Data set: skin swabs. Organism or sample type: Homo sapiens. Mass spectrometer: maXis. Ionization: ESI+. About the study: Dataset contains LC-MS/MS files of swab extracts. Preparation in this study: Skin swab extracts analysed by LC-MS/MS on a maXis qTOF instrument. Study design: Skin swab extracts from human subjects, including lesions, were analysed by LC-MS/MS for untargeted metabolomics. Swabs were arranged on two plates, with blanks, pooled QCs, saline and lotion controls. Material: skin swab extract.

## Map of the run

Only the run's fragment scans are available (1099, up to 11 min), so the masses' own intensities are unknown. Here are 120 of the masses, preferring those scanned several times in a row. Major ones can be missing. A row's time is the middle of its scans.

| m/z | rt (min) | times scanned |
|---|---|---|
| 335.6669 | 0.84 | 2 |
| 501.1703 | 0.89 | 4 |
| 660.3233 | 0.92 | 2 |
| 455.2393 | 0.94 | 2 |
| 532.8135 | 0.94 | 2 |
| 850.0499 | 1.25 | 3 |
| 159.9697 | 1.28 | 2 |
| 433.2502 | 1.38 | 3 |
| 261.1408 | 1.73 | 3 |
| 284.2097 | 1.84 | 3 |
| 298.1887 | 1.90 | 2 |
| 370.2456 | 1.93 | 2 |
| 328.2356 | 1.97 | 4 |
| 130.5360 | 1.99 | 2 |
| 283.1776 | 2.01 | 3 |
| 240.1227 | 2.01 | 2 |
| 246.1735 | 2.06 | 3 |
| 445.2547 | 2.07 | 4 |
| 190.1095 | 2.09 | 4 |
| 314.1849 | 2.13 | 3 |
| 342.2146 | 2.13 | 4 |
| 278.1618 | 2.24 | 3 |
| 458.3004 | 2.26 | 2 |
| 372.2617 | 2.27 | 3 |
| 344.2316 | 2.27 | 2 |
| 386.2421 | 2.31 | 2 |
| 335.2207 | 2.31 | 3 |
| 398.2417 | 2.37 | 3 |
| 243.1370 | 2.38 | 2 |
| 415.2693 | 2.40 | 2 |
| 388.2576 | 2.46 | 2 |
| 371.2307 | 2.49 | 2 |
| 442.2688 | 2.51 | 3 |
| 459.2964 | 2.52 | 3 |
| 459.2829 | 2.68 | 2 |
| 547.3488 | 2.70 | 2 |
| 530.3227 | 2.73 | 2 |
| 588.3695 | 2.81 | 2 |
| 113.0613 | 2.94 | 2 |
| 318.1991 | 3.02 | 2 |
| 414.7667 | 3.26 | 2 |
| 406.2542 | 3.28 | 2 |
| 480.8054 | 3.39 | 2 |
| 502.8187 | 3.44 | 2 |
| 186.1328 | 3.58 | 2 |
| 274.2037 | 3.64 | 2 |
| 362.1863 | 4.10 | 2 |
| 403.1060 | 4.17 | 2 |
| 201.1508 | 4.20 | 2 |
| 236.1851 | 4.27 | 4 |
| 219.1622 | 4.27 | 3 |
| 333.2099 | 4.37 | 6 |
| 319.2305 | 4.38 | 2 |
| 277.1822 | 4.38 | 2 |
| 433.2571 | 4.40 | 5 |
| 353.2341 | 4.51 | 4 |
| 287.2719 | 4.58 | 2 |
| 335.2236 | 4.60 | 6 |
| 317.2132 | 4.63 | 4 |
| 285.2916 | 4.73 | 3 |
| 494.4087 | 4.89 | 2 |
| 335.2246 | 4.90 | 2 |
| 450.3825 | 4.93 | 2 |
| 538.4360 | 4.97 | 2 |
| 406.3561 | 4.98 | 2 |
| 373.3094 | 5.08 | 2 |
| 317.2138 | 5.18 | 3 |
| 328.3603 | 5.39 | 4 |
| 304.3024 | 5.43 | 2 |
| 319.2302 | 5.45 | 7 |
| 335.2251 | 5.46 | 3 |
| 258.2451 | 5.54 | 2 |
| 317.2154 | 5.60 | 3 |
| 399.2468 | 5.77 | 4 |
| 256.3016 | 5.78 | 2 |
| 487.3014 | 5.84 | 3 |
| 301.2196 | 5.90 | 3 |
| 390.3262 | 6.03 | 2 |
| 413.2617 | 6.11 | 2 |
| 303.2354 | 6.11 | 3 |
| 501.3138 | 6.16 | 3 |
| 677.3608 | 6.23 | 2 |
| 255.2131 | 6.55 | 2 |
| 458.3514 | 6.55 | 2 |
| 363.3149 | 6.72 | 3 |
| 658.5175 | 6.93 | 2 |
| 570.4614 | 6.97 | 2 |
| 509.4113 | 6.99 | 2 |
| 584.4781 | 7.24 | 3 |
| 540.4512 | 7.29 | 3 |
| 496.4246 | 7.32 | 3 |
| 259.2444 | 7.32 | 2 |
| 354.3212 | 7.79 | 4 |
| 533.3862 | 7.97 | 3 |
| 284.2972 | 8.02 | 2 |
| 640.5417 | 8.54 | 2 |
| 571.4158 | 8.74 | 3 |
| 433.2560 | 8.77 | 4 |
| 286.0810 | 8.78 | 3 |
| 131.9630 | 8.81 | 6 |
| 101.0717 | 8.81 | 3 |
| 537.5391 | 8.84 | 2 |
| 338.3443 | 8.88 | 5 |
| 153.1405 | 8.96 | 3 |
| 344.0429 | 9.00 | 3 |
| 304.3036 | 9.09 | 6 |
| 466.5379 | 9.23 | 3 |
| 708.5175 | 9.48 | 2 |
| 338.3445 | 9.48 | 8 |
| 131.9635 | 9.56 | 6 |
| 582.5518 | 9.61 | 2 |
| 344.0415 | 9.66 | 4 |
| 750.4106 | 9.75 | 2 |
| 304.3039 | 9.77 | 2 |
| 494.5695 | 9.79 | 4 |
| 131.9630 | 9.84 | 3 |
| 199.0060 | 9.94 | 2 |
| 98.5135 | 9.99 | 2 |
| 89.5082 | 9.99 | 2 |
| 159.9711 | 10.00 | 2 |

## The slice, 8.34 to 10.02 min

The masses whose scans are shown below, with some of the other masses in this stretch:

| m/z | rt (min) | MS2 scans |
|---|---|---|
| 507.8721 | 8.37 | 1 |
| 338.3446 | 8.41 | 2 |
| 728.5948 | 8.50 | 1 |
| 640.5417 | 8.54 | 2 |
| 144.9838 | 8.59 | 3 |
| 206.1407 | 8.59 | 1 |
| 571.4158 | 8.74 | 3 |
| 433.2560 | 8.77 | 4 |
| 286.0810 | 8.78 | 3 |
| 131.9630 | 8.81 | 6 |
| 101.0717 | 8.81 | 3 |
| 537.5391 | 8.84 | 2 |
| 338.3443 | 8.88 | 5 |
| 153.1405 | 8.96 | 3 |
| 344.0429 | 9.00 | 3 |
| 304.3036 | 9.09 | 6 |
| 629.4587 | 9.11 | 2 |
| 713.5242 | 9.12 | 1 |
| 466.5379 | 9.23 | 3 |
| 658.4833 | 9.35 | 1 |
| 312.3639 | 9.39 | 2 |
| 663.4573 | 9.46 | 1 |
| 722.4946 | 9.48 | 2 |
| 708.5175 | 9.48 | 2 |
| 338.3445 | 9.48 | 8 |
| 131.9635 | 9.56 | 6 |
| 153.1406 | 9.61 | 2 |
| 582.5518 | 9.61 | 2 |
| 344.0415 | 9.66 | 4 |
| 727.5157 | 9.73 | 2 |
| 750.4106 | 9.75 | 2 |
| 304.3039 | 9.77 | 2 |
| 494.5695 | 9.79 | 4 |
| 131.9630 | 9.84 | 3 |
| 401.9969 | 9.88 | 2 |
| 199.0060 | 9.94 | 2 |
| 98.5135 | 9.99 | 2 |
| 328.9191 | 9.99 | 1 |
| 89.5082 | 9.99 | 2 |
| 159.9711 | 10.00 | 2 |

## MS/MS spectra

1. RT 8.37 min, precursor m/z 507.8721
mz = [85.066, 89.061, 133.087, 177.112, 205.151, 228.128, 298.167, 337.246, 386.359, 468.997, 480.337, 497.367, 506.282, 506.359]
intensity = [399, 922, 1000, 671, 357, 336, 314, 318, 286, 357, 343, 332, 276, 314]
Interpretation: Fragments with one fitting formula: 89.061 C4H9O2+. Possible markers: 89.061 (polyethylene glycol unit).

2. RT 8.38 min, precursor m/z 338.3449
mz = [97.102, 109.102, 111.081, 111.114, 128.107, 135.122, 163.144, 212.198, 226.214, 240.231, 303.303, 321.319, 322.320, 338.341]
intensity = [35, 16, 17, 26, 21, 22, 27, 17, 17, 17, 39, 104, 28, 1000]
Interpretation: Tentatively the lipid FA 22:1 amide (C22H43NO, [M+H]+). This scan alone may not settle the call.
Peak assignments: 97.102 C7H13+ | 109.102 C8H13+ | 111.081 C7H11O+ | 128.107 C7H14NO+ | 226.214 C14H28NO+ loss of C8H16 | 240.231 C15H30NO+ loss of C7H14 | 303.303 C22H39+ loss of H2O + NH3 | 321.319 C22H41O+ loss of NH3 | 338.341 C22H44NO+ precursor

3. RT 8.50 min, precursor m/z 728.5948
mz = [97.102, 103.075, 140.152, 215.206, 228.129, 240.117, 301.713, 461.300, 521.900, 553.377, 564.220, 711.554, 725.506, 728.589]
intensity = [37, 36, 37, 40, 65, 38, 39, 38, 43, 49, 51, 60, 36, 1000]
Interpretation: Best ion formula, uncertain: C38H82NO11+. This scan alone may not settle the call.

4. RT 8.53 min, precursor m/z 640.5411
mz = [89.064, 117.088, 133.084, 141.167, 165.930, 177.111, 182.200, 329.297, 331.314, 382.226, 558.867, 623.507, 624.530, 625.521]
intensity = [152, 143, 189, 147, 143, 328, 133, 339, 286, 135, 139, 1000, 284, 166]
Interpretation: Best ion formula, uncertain: C34H74NO9+. This scan alone may not settle the call.

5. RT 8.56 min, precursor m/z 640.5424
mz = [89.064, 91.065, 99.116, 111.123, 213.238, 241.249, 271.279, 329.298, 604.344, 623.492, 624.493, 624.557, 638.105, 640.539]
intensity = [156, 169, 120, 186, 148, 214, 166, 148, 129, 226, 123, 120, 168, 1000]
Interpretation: Best ion formula, uncertain: C34H74NO9+. This scan alone may not settle the call.

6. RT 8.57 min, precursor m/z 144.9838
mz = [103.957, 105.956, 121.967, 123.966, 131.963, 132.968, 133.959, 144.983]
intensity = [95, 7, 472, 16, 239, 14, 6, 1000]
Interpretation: Best ion formula, uncertain: C5H2N2NaS+. This scan alone may not settle the call.

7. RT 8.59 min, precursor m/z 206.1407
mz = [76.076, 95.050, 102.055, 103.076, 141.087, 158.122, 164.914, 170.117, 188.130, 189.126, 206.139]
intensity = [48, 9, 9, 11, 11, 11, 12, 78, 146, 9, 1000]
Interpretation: Tentative: Dexpanthenol (C9H19NO4, [M+H]+), CC(C)(CO)C(O)C(=O)NCCCO, or a close isomer.
Peak assignments: 76.076 C3H10NO+ loss of C6H10O3 | 95.050 C6H7O+ | 102.055 C4H8NO2+ loss of C5H12O2 | 103.076 C5H11O2+ loss of C4H9NO2 | 170.117 C9H16NO2+ loss of 2 H2O | 188.130 C9H18NO3+ loss of H2O | 206.139 C9H20NO4+ precursor

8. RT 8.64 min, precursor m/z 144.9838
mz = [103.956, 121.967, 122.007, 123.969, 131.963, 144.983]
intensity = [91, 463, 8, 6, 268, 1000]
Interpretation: Reads as chromium adduct ion (CrC2H7NO3+).

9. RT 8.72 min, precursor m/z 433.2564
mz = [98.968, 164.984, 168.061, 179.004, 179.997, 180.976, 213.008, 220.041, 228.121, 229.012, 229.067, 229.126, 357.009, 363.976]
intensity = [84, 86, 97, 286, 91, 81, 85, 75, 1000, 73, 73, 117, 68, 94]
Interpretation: [2M+Na]+ of C9H19NO4; best candidate, uncertain: Dexpanthenol, CC(C)(CO)C(O)C(=O)NCCCO. Another ion of the same compound would help confirm this.
Peak assignments: 168.061 C6H11NNaO3+

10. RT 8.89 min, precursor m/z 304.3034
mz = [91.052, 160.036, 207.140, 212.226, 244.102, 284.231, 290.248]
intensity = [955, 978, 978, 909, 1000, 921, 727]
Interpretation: Best ion formula, uncertain: C21H38N+. This scan alone may not settle the call. Much of the strong signal is not assigned to this ion.

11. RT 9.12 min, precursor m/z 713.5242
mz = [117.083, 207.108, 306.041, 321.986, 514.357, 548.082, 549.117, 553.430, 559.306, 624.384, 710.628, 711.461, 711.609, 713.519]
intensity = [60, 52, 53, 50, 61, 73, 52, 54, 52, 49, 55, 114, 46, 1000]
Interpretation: Best ion formula, uncertain: C38H74NaO10+. Another ion of the same compound would help confirm this.

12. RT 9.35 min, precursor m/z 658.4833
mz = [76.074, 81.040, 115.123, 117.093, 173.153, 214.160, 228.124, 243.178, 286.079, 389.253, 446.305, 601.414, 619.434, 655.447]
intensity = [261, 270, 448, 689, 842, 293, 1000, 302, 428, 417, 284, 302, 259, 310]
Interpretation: Fragments with one fitting formula: 115.123 C6H15N2+, 76.074 C3H10NO+.

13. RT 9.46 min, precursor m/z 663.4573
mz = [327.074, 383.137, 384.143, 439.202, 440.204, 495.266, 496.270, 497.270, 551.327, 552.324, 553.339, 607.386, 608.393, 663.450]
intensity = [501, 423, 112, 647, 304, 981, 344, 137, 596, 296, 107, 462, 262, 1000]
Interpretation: Level 2: Tris(2,4-di-tert-butylphenyl)phosphate | C42H63O4P | [M+H]+ | c1cc(OP(=O)(Oc2ccc(C(C)(C)C)cc2C(C)(C)C)Oc2ccc(C(C)(C)C)cc2C(C)(C)C)c(C(C)(C)C)cc1C(C)(C)C.
Peak assignments: 327.074 C18H16O4P+ | 383.137 C22H24O4P+ | 439.202 C26H32O4P+ | 495.266 C30H40O4P+ loss of C12H24 | 551.327 C34H48O4P+ loss of C8H16 | 553.339 C34H50O4P+ loss of C8H14 | 663.450 C42H64O4P+ precursor

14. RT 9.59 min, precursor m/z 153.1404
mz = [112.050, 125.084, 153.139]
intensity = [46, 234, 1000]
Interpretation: Best ion formula, uncertain: C9H17N2+. This scan alone may not settle the call.

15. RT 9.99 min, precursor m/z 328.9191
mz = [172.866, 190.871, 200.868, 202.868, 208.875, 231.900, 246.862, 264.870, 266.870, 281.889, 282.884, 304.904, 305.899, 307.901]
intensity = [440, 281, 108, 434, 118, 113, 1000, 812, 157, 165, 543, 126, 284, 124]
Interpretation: Reads as inorganic or metal-containing ion. This scan alone may not settle the call.

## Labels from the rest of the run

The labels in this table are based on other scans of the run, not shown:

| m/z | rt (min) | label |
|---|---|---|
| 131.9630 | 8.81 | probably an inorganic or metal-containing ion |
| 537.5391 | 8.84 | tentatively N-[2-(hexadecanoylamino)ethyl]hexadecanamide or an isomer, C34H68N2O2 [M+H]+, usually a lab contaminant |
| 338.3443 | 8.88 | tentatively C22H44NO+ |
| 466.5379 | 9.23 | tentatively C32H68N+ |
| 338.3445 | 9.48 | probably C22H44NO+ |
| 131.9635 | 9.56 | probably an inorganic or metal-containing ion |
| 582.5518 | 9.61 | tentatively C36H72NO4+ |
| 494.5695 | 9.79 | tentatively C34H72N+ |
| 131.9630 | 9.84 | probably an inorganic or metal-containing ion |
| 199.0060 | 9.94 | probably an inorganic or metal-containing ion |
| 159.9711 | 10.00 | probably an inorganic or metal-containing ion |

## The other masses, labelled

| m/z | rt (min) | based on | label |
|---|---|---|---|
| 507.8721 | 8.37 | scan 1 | not assigned |
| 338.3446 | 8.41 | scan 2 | tentatively FA 22:1 amide, C22H43NO [M+H]+, usually a lab contaminant |
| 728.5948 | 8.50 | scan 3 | tentatively C38H82NO11+ |
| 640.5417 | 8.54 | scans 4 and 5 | tentatively C34H74NO9+ |
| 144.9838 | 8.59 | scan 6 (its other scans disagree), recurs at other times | tentatively C5H2N2NaS+ (perhaps background, or a peak's tail) |
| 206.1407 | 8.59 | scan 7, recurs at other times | tentatively Dexpanthenol or an isomer, C9H19NO4 [M+H]+ (perhaps background, or a peak's tail) |
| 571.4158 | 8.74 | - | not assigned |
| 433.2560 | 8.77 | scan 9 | tentatively Dexpanthenol, C9H19NO4 [2M+Na]+ |
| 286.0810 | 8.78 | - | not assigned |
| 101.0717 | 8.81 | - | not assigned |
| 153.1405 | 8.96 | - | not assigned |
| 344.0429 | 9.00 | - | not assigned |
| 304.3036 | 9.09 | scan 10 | tentatively C21H38N+ (the spectrum may be mixed) |
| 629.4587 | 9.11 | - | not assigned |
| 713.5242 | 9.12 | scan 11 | tentatively C38H74NaO10+ |
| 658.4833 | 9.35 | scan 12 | not assigned |
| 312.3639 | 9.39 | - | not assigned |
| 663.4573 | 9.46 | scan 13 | putatively Tris(2,4-di-tert-butylphenyl)phosphate, C42H63O4P [M+H]+, usually a lab contaminant |
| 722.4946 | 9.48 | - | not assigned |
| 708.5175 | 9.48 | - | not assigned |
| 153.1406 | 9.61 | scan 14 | tentatively C9H17N2+ |
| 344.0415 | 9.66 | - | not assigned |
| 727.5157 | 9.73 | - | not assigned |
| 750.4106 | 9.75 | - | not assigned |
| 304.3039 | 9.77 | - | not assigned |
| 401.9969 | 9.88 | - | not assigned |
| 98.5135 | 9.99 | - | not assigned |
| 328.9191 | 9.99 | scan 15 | probably an inorganic or metal-containing ion |
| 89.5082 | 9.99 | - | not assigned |